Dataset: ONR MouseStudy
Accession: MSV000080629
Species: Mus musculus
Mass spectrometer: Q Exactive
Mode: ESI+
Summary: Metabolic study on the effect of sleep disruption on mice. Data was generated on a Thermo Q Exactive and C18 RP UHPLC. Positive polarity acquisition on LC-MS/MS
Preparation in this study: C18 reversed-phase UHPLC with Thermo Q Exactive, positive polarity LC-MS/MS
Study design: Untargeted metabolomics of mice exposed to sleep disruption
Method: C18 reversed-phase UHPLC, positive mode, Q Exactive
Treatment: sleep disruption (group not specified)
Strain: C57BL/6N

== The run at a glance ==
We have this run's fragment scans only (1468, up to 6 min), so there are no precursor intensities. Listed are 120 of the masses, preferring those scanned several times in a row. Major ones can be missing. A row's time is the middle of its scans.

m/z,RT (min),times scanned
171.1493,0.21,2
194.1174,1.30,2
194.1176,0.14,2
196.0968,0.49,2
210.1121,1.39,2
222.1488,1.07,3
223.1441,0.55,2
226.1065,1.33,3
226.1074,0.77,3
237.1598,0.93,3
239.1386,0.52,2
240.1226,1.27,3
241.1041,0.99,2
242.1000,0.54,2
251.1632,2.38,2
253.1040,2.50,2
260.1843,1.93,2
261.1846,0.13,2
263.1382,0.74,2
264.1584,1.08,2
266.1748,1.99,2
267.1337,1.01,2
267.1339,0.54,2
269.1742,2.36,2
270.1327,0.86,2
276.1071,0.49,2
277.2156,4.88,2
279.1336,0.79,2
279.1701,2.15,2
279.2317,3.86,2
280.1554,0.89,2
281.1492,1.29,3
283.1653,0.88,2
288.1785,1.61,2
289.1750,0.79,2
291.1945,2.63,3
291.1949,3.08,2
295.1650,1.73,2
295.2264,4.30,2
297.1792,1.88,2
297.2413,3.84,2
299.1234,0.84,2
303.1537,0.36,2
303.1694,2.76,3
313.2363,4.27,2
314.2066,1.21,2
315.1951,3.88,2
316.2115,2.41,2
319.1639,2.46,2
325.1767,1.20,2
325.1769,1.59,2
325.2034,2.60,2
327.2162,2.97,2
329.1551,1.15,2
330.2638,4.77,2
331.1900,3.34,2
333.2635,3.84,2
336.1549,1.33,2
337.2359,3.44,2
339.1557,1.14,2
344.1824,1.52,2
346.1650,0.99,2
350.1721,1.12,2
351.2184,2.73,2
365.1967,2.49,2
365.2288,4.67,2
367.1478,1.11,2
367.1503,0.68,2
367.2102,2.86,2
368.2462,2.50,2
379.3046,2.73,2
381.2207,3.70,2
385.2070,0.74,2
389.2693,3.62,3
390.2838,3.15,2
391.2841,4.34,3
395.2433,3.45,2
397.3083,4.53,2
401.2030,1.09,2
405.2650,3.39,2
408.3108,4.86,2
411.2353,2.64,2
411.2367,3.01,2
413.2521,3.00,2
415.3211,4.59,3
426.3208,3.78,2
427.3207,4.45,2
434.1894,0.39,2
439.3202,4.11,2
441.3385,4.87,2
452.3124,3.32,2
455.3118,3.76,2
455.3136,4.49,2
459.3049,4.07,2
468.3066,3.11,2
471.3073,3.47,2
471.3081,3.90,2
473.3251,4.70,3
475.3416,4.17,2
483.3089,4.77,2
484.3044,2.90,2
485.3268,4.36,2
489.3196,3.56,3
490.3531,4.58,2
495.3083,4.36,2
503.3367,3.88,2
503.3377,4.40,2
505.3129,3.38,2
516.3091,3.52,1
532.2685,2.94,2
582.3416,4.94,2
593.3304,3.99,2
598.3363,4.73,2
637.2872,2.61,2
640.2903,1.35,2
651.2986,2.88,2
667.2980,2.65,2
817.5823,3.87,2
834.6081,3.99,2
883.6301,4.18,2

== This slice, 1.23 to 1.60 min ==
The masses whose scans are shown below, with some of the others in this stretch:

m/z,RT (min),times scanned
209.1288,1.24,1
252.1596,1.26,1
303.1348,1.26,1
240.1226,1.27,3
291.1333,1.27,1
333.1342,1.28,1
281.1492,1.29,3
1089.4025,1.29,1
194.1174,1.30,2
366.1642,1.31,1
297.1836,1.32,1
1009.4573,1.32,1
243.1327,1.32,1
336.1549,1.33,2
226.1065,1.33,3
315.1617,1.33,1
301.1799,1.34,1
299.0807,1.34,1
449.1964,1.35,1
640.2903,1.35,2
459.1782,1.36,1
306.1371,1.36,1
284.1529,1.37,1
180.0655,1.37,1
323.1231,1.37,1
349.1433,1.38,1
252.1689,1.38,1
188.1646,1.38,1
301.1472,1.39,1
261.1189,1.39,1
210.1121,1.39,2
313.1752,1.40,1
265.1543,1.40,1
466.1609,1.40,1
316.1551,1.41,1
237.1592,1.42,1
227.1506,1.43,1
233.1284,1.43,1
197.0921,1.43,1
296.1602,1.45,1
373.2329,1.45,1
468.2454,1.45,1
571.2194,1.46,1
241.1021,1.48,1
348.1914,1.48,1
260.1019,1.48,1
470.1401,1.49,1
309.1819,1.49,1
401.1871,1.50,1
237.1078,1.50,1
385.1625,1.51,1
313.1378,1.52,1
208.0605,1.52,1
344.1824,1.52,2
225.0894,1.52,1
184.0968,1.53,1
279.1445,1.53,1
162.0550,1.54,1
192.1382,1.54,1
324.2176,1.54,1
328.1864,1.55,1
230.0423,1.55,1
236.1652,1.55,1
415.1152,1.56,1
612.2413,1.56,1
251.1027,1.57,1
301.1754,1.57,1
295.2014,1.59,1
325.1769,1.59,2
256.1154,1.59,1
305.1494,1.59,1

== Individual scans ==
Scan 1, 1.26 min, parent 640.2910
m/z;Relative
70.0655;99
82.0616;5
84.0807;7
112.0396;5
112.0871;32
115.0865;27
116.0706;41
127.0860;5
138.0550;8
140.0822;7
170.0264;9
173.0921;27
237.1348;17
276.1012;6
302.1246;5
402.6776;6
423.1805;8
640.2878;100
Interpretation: Low-mass fragments fit 173.0921 C7H13N2O3+, 138.0550 C7H8NO2+, 116.0706 C5H10NO2+, 115.0865 C5H11N2O+, 84.0807 C5H10N+, 70.0655 C4H8N+. Commonly read as 70.0655 (proline immonium), though other structures fit.

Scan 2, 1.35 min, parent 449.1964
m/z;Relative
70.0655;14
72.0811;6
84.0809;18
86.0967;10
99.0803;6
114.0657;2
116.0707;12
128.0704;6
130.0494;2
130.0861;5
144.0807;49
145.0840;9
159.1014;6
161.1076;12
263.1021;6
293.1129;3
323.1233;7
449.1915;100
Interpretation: Low-mass fragments fit 161.1076 C10H13N2+, 144.0807 C10H10N+, 116.0707 C5H10NO2+, 86.0967 C5H12N+, 84.0809 C5H10N+, 72.0811 C4H10N+, 70.0655 C4H8N+. Commonly read as 86.0967 (leucine or isoleucine immonium), 84.0809 (lysine or pipecolate immonium), 70.0655 (proline immonium), though other structures fit.

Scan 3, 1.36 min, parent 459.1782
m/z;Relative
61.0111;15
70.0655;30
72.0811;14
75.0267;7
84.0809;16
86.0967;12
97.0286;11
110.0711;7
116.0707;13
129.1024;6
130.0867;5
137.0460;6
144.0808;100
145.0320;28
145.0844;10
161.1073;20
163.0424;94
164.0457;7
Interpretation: Low-mass fragments fit 161.1073 C10H13N2+, 144.0808 C10H10N+, 130.0867 C6H12NO2+, 129.1024 C6H13N2O+, 116.0707 C5H10NO2+, 110.0711 C5H8N3+, 97.0286 C5H5O2+, 86.0967 C5H12N+, 84.0809 C5H10N+, 72.0811 C4H10N+, 70.0655 C4H8N+. Commonly read as 84.0809 (lysine or pipecolate immonium), 70.0655 (proline immonium), though other structures fit.

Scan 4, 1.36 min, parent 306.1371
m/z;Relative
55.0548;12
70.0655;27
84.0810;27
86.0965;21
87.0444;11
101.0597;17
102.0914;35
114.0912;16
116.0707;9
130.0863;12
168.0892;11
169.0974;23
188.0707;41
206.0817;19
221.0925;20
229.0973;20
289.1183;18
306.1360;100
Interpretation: Low-mass fragments fit 130.0863 C6H12NO2+, 116.0707 C5H10NO2+, 102.0914 C5H12NO+, 87.0444 C4H7O2+, 86.0965 C5H12N+, 84.0810 C5H10N+, 70.0655 C4H8N+, 55.0548 C4H7+. Commonly read as 86.0965 (leucine or isoleucine immonium), 84.0810 (lysine or pipecolate immonium), 70.0655 (proline immonium), though other structures fit.

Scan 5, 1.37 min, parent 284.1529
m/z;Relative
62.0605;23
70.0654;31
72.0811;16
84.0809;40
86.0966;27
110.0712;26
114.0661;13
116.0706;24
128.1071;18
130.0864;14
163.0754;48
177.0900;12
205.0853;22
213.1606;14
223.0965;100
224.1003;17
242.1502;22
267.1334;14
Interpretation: Low-mass fragments fit 128.1071 C7H14NO+, 114.0661 C4H8N3O+, 110.0712 C5H8N3+, 86.0966 C5H12N+, 84.0809 C5H10N+, 72.0811 C4H10N+, 70.0654 C4H8N+, 62.0605 C2H8NO+. Commonly read as 110.0712 (histidine immonium), 86.0966 (leucine or isoleucine immonium), 84.0809 (lysine or pipecolate immonium), though other structures fit.

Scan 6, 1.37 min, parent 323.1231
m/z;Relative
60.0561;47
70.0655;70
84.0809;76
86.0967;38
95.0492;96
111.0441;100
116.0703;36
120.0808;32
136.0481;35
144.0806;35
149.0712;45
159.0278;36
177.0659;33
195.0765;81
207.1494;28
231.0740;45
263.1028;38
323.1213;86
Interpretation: Precursor loses C2H4O2 to 263.1028, C6H10O4 to 177.0659. Tentative formulas, best first: C15H19N2O6+, score 0.84. Top candidate: [M+H]+ of C15H18N2O6. Assuming C15H19N2O6+: assigned ions: 263.1028 C13H15N2O4+, 207.1494 C12H19N2O+, 195.0765 C9H11N2O3+, 177.0659 C9H9N2O2+, 159.0278 C6H7O5+, 149.0712 C8H9N2O+, 144.0806 C10H10N+, 120.0808 C8H10N+, 116.0703 C5H10NO2+, 111.0441 C6H7O2+, 95.0492 C6H7O+, 86.0967 C5H12N+, 84.0809 C5H10N+, 70.0655 C4H8N+.

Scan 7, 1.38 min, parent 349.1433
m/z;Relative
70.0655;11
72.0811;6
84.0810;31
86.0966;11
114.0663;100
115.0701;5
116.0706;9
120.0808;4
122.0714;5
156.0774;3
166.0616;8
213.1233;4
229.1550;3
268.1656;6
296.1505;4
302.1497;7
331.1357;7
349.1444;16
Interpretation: Low-mass fragments fit 116.0706 C5H10NO2+, 86.0966 C5H12N+, 84.0810 C5H10N+, 72.0811 C4H10N+, 70.0655 C4H8N+. Commonly read as 84.0810 (lysine or pipecolate immonium), though other structures fit.

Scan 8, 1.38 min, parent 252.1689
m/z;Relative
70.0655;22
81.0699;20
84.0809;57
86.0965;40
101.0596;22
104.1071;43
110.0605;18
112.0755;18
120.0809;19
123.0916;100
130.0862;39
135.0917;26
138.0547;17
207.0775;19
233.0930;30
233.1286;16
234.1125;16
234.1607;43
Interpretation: Low-mass fragments fit 135.0917 C8H11N2+, 123.0916 C7H11N2+, 120.0809 C8H10N+, 104.1071 C5H14NO+, 86.0965 C5H12N+, 84.0809 C5H10N+, 81.0699 C6H9+, 70.0655 C4H8N+. Commonly read as 120.0809 (phenylalanine immonium), 104.1071 (choline), 86.0965 (leucine or isoleucine immonium), though other structures fit.

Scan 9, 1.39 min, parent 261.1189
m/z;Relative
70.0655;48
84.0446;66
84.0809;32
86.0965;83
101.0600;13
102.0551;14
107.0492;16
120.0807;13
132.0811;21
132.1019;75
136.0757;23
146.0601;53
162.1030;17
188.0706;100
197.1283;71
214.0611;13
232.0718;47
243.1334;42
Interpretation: Low-mass fragments fit 132.1019 C6H14NO2+, 132.0811 C9H10N+, 120.0807 C8H10N+, 102.0551 C4H8NO2+, 84.0446 C4H6NO+, 70.0655 C4H8N+. Commonly read as 84.0446 (glutamate or glutamine fragment), 70.0655 (proline immonium), though other structures fit.

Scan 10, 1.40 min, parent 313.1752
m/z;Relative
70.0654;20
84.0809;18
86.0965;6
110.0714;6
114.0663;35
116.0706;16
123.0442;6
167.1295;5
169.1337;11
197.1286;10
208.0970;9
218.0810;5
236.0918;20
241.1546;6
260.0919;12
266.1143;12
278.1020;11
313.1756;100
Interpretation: Tentative composition C15H25N2O5+. Another ion of the same compound would help confirm this.
Annotated peaks:
  m/z 70.0654 C4H8N+
  m/z 84.0809 C5H10N+
  m/z 86.0965 C5H12N+
  m/z 116.0706 C5H10NO2+
  m/z 123.0442 C7H7O2+
  m/z 169.1337 C9H17N2O+
  m/z 197.1286 C10H17N2O2+
  m/z 208.0970 C11H14NO3+
  m/z 218.0810 C12H12NO3+
  m/z 236.0918 C12H14NO4+
  m/z 241.1546 C12H21N2O3+ (C3H4O2 lost)
  m/z 266.1143 C14H18O5+•
  m/z 313.1756 C15H25N2O5+ precursor

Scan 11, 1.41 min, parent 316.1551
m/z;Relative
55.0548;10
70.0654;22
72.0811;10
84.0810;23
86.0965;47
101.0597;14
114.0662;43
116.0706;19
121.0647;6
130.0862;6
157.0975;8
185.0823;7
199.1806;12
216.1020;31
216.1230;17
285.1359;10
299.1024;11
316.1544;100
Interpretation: Low-mass fragments fit 116.0706 C5H10NO2+, 86.0965 C5H12N+, 84.0810 C5H10N+, 72.0811 C4H10N+, 70.0654 C4H8N+, 55.0548 C4H7+. Commonly read as 86.0965 (leucine or isoleucine immonium), 84.0810 (lysine or pipecolate immonium), 70.0654 (proline immonium), though other structures fit.

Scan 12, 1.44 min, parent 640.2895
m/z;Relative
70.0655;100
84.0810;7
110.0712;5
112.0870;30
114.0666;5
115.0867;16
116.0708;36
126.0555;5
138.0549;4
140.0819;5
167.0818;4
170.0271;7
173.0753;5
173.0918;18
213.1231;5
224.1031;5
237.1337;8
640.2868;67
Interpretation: Low-mass fragments fit 173.0918 C7H13N2O3+, 116.0708 C5H10NO2+, 115.0867 C5H11N2O+, 84.0810 C5H10N+, 70.0655 C4H8N+. Commonly read as 70.0655 (proline immonium), though other structures fit.

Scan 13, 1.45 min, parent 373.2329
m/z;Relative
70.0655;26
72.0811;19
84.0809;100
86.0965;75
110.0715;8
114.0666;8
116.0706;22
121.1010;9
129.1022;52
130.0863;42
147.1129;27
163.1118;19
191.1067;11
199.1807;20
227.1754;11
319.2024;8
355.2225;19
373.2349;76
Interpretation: Tentative composition C18H33N2O6+. This spectrum alone may not be enough to confirm it.
Annotated peaks:
  m/z 70.0655 C4H8N+
  m/z 72.0811 C4H10N+
  m/z 84.0809 C5H10N+
  m/z 86.0965 C5H12N+
  m/z 116.0706 C5H10NO2+
  m/z 129.1022 C6H13N2O+
  m/z 130.0863 C6H12NO2+
  m/z 147.1129 C6H15N2O2+
  m/z 163.1118 C11H15O+
  m/z 191.1067 C12H15O2+
  m/z 199.1807 C11H23N2O+
  m/z 227.1754 C12H23N2O2+
  m/z 319.2024 C18H27N2O3+ (3 H2O lost)
  m/z 355.2225 C18H31N2O5+ (H2O lost)
  m/z 373.2349 C18H33N2O6+ precursor

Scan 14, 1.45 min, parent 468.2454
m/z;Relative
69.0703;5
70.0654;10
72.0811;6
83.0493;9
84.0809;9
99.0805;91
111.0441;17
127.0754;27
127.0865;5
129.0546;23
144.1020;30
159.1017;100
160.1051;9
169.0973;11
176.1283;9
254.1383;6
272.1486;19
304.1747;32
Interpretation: Low-mass fragments fit 169.0973 C8H13N2O2+, 159.1017 C8H15O3+, 144.1020 C7H14NO2+, 127.0754 C7H11O2+, 111.0441 C6H7O2+, 99.0805 C6H11O+, 84.0809 C5H10N+, 83.0493 C5H7O+, 72.0811 C4H10N+, 70.0654 C4H8N+, 69.0703 C5H9+. Tentative formulas, best first: C21H34N5O7+, score 0.20.

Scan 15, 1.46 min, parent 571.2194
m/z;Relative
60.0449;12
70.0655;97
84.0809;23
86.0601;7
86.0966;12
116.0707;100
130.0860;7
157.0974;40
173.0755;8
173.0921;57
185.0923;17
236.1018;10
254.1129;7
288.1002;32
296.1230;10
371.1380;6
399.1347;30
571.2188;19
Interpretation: Low-mass fragments fit 173.0921 C7H13N2O3+, 157.0974 C7H13N2O2+, 116.0707 C5H10NO2+, 86.0966 C5H12N+, 86.0601 C4H8NO+, 84.0809 C5H10N+, 70.0655 C4H8N+, 60.0449 C2H6NO+. Commonly read as 84.0809 (lysine or pipecolate immonium), 70.0655 (proline immonium), though other structures fit.

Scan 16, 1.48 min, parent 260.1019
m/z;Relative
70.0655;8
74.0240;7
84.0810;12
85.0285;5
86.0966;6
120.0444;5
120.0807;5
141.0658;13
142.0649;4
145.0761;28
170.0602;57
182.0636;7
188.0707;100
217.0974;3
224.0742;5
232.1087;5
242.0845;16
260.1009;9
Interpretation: Tentative composition C13H14N3O3+. This scan alone may not settle the call.
Annotated peaks:
  m/z 70.0655 C4H8N+
  m/z 74.0240 C2H4NO2+
  m/z 84.0810 C5H10N+
  m/z 85.0285 C4H5O2+
  m/z 120.0444 C7H6NO+
  m/z 120.0807 C8H10N+
  m/z 141.0658 C6H9N2O2+
  m/z 142.0649 C10H8N+
  m/z 145.0761 C9H9N2+
  m/z 170.0602 C11H8NO+ (C2H6N2O2 lost)
  m/z 188.0707 C11H10NO2+ (C2H4N2O lost)
  m/z 232.1087 C12H14N3O2+ (CO lost)
  m/z 260.1009 C13H14N3O3+ precursor

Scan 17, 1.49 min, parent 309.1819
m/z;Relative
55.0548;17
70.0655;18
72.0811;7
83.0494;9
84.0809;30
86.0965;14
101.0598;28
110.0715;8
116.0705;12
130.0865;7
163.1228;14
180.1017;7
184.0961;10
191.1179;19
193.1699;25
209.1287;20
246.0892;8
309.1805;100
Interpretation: Tentative composition C16H25N2O4+. This scan alone may not settle the call.
Annotated peaks:
  m/z 55.0548 C4H7+
  m/z 70.0655 C4H8N+
  m/z 72.0811 C4H10N+
  m/z 83.0494 C5H7O+
  m/z 84.0809 C5H10N+
  m/z 86.0965 C5H12N+
  m/z 101.0598 C5H9O2+
  m/z 116.0705 C5H10NO2+
  m/z 130.0865 C6H12NO2+
  m/z 163.1228 C10H15N2+
  m/z 180.1017 C10H14NO2+
  m/z 184.0961 C9H14NO3+
  m/z 191.1179 C11H15N2O+
  m/z 193.1699 C12H21N2+
  m/z 209.1287 C11H17N2O2+
  m/z 309.1805 C16H25N2O4+ precursor

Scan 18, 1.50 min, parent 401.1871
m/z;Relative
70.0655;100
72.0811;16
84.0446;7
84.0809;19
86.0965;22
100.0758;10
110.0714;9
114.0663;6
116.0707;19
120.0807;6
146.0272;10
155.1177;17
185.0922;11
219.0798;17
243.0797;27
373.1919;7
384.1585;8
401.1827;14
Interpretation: Low-mass fragments fit 120.0807 C8H10N+, 116.0707 C5H10NO2+, 100.0758 C5H10NO+, 86.0965 C5H12N+, 84.0809 C5H10N+, 84.0446 C4H6NO+, 72.0811 C4H10N+, 70.0655 C4H8N+. Commonly read as 86.0965 (leucine or isoleucine immonium), 84.0809 (lysine or pipecolate immonium), 70.0655 (proline immonium), though other structures fit. Tentative formulas, best first: C25H25N2O3+, score 0.30.

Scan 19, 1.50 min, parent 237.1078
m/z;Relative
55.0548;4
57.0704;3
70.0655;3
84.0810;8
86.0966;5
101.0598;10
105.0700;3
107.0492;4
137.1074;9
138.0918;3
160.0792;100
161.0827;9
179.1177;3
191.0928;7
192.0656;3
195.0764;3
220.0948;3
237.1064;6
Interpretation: Low-mass fragments fit 101.0598 C5H9O2+.

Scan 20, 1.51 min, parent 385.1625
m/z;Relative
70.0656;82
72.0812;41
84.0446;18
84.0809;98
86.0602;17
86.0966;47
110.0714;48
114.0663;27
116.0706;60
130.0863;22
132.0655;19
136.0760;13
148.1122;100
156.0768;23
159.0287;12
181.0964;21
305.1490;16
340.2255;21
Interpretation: Low-mass fragments fit 148.1122 C10H14N+, 136.0760 C8H10NO+, 132.0655 C5H10NO3+, 130.0863 C6H12NO2+, 116.0706 C5H10NO2+, 86.0966 C5H12N+, 86.0602 C4H8NO+, 84.0809 C5H10N+, 84.0446 C4H6NO+, 72.0812 C4H10N+, 70.0656 C4H8N+. Commonly read as 86.0966 (leucine or isoleucine immonium), 84.0809 (lysine or pipecolate immonium), 84.0446 (glutamate or glutamine fragment), though other structures fit.

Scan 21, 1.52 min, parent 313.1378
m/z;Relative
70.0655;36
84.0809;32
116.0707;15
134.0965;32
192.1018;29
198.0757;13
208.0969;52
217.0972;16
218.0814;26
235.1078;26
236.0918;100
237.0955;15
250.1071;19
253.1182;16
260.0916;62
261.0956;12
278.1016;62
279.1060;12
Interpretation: Likely formula C14H20N2O6 ([M+H]+, ion C14H21N2O6+).
Annotated peaks:
  m/z 70.0655 C4H8N+
  m/z 84.0809 C5H10N+
  m/z 116.0707 C5H10NO2+
  m/z 134.0965 C9H12N+
  m/z 192.1018 C11H14NO2+
  m/z 198.0757 C9H12NO4+
  m/z 208.0969 C11H14NO3+
  m/z 217.0972 C12H13N2O2+
  m/z 218.0814 C12H12NO3+
  m/z 235.1078 C12H15N2O3+ (C2H6O3 lost)
  m/z 236.0918 C12H14NO4+ (C2H7NO2 lost)
  m/z 250.1071 C13H16NO4+ (CH5NO2 lost)
  m/z 253.1182 C12H17N2O4+ (C2H4O2 lost)
  m/z 260.0916 C14H14NO4+ (2 H2O + NH3 lost)
  m/z 278.1016 C14H16NO5+ (H2O + NH3 lost)

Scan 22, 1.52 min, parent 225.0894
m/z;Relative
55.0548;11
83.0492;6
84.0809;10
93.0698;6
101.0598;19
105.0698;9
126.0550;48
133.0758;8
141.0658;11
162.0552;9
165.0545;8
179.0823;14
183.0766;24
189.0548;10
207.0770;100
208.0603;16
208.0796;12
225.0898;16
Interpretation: Low-mass fragments fit 133.0758 C8H9N2+, 105.0698 C8H9+, 101.0598 C5H9O2+, 93.0698 C7H9+, 84.0809 C5H10N+, 83.0492 C5H7O+, 55.0548 C4H7+.

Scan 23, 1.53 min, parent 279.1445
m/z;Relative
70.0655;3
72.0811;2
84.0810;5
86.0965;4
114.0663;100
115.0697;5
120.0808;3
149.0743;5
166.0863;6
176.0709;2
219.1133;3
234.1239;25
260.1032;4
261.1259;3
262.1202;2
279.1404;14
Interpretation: Tentative composition C13H19N4O3+.
Annotated peaks:
  m/z 84.0810 C5H10N+
  m/z 86.0965 C5H12N+
  m/z 114.0663 C4H8N3O+
  m/z 166.0863 C9H12NO2+
  m/z 234.1239 C12H16N3O2+ (CH3NO lost)

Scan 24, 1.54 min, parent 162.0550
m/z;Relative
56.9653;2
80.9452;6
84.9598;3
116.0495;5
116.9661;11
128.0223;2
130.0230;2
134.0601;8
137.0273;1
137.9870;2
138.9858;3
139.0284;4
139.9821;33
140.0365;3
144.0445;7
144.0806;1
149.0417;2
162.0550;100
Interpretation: Likely formula C9H7NO2 ([M+H]+, ion C9H8NO2+).

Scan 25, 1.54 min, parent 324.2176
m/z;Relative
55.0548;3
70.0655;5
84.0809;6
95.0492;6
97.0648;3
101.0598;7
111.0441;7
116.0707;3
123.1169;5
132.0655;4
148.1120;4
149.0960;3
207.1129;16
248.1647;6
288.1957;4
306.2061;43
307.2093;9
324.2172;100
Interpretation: Likely formula C18H29NO4 ([M+H]+, ion C18H30NO4+).
Annotated peaks:
  m/z 55.0548 C4H7+
  m/z 70.0655 C4H8N+
  m/z 84.0809 C5H10N+
  m/z 95.0492 C6H7O+
  m/z 97.0648 C6H9O+
  m/z 101.0598 C5H9O2+
  m/z 111.0441 C6H7O2+
  m/z 116.0707 C5H10NO2+
  m/z 123.1169 C9H15+
  m/z 132.0655 C5H10NO3+
  m/z 148.1120 C10H14N+
  m/z 149.0960 C10H13O+
  m/z 248.1647 C15H22NO2+ (C3H8O2 lost)
  m/z 288.1957 C18H26NO2+ (2 H2O lost)
  m/z 306.2061 C18H28NO3+ (H2O lost)
  m/z 324.2172 C18H30NO4+ precursor

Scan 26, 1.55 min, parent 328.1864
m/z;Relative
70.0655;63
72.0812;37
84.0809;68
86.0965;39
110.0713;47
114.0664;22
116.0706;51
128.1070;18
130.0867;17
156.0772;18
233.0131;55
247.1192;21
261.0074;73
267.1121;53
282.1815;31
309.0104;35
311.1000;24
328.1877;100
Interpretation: Tentative composition C15H26N3O5+. This scan alone may not settle the call.
Annotated peaks:
  m/z 70.0655 C4H8N+
  m/z 72.0812 C4H10N+
  m/z 84.0809 C5H10N+
  m/z 86.0965 C5H12N+
  m/z 110.0713 C5H8N3+
  m/z 114.0664 C4H8N3O+
  m/z 116.0706 C5H10NO2+
  m/z 128.1070 C7H14NO+
  m/z 130.0867 C6H12NO2+
  m/z 156.0772 C6H10N3O2+
  m/z 247.1192 C14H17NO3+•
  m/z 282.1815 C14H24N3O3+ (CH2O2 lost)
  m/z 328.1877 C15H26N3O5+ precursor

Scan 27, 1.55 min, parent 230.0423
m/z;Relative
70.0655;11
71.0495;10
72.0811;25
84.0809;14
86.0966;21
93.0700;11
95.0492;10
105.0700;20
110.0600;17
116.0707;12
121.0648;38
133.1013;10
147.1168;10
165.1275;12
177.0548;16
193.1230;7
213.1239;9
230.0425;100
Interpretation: Tentative composition C10H9NNaO4+. Another ion of the same compound would help confirm this.

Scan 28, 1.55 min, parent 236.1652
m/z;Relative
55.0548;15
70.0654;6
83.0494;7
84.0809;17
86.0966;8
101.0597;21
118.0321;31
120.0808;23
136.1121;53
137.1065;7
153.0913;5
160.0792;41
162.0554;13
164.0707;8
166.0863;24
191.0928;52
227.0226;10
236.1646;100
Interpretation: Likely formula C14H21NO2 ([M+H]+, ion C14H22NO2+). This scan alone may not settle the call.
Annotated peaks:
  m/z 55.0548 C4H7+
  m/z 70.0654 C4H8N+
  m/z 83.0494 C5H7O+
  m/z 84.0809 C5H10N+
  m/z 86.0966 C5H12N+
  m/z 101.0597 C5H9O2+
  m/z 120.0808 C8H10N+
  m/z 136.1121 C9H14N+
  m/z 153.0913 C9H13O2+ (C5H9N lost)
  m/z 164.0707 C9H10NO2+ (C5H12 lost)
  m/z 166.0863 C9H12NO2+ (C5H10 lost)
  m/z 236.1646 C14H22NO2+ precursor

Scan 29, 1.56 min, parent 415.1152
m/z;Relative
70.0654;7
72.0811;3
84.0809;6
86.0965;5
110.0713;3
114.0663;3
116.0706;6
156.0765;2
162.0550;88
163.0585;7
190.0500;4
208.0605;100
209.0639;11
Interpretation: Tentative composition C20H19N2O8+.
Annotated peaks:
  m/z 70.0654 C4H8N+
  m/z 84.0809 C5H10N+
  m/z 116.0706 C5H10NO2+
  m/z 162.0550 C9H8NO2+
  m/z 190.0500 C10H8NO3+
  m/z 208.0605 C10H10NO4+

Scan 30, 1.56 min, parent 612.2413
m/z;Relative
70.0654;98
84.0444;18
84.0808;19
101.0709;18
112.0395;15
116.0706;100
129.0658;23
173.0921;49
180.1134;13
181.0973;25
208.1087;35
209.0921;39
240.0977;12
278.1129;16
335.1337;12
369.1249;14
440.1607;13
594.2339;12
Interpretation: Likely formula C25H37N7O9S ([M+H]+, ion C25H38N7O9S+).
Annotated peaks:
  m/z 70.0654 C4H8N+
  m/z 84.0444 C4H6NO+
  m/z 84.0808 C5H10N+
  m/z 101.0709 C4H9N2O+
  m/z 112.0395 C5H6NO2+
  m/z 116.0706 C5H10NO2+
  m/z 129.0658 C5H9N2O2+
  m/z 173.0921 C7H13N2O3+
  m/z 180.1134 C9H14N3O+
  m/z 181.0973 C9H13N2O2+
  m/z 208.1087 C10H14N3O2+
  m/z 209.0921 C10H13N2O3+
  m/z 240.0977 C10H14N3O4+
  m/z 278.1129 C13H16N3O4+
  m/z 440.1607 C18H26N5O6S+
  m/z 594.2339 C25H36N7O8S+ (H2O lost)

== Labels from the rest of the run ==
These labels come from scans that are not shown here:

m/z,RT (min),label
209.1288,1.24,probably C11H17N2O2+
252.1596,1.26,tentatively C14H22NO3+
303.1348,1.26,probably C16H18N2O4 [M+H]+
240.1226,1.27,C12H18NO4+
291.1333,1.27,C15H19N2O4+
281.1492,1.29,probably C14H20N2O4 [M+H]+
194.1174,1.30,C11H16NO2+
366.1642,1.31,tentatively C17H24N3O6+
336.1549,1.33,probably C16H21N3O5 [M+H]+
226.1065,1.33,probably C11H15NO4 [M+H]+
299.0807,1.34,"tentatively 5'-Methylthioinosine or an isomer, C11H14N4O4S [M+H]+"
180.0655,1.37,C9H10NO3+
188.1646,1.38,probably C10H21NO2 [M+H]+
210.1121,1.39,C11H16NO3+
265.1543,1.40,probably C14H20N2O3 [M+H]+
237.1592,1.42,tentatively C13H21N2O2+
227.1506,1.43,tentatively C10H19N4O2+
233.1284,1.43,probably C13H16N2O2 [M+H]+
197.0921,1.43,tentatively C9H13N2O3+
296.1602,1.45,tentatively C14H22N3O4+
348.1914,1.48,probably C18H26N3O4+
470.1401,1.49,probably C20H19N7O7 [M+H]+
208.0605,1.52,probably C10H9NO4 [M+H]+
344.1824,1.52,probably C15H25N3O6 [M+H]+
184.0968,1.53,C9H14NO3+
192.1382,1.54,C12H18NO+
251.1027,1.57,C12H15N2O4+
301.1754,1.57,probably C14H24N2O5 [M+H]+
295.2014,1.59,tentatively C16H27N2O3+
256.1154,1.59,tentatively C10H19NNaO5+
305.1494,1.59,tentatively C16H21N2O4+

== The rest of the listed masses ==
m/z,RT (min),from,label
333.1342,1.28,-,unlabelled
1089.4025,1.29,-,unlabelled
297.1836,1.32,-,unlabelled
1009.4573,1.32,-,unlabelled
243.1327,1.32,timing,probably [M+NH4]+ of the molecule that gives 226.1065 (C11H15NO4)
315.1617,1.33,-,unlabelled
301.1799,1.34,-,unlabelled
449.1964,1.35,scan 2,unlabelled
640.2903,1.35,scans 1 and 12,unlabelled
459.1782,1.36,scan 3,unlabelled
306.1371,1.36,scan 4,unlabelled
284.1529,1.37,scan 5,unlabelled
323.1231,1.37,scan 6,unlabelled
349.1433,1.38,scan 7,unlabelled
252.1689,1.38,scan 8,unlabelled
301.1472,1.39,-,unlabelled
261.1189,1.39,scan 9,unlabelled
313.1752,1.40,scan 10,tentatively C15H25N2O5+
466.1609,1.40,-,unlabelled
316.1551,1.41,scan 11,unlabelled
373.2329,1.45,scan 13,tentatively C18H33N2O6+
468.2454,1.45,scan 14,unlabelled
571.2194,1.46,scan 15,unlabelled
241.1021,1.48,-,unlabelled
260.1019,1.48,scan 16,tentatively C13H14N3O3+
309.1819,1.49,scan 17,tentatively C16H25N2O4+
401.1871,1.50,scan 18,unlabelled
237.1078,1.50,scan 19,unlabelled
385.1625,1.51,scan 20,unlabelled
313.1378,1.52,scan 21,probably C14H20N2O6 [M+H]+
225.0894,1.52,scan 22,unlabelled
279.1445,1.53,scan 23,tentatively C13H19N4O3+
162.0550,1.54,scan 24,probably C9H7NO2 [M+H]+
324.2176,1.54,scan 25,probably C18H29NO4 [M+H]+
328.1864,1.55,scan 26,tentatively C15H26N3O5+
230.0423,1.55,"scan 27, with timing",probably [M+Na]+ of the molecule that gives 208.0605 (C10H9NO4)
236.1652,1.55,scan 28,probably C14H21NO2 [M+H]+
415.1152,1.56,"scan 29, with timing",probably [2M+H]+ of the molecule that gives 208.0605 (C10H9NO4)
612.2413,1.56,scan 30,probably C25H37N7O9S [M+H]+
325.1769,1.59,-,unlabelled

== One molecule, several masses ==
- At 1.33 min, 2 masses probably come from one molecule, C11H15NO4: 226.1065 [M+H]+ and 243.1327 [M+NH4]+.
- At 1.52 min, 3 masses probably come from one molecule, C10H9NO4: 208.0605 [M+H]+, 230.0423 [M+Na]+ and 415.1152 [2M+H]+.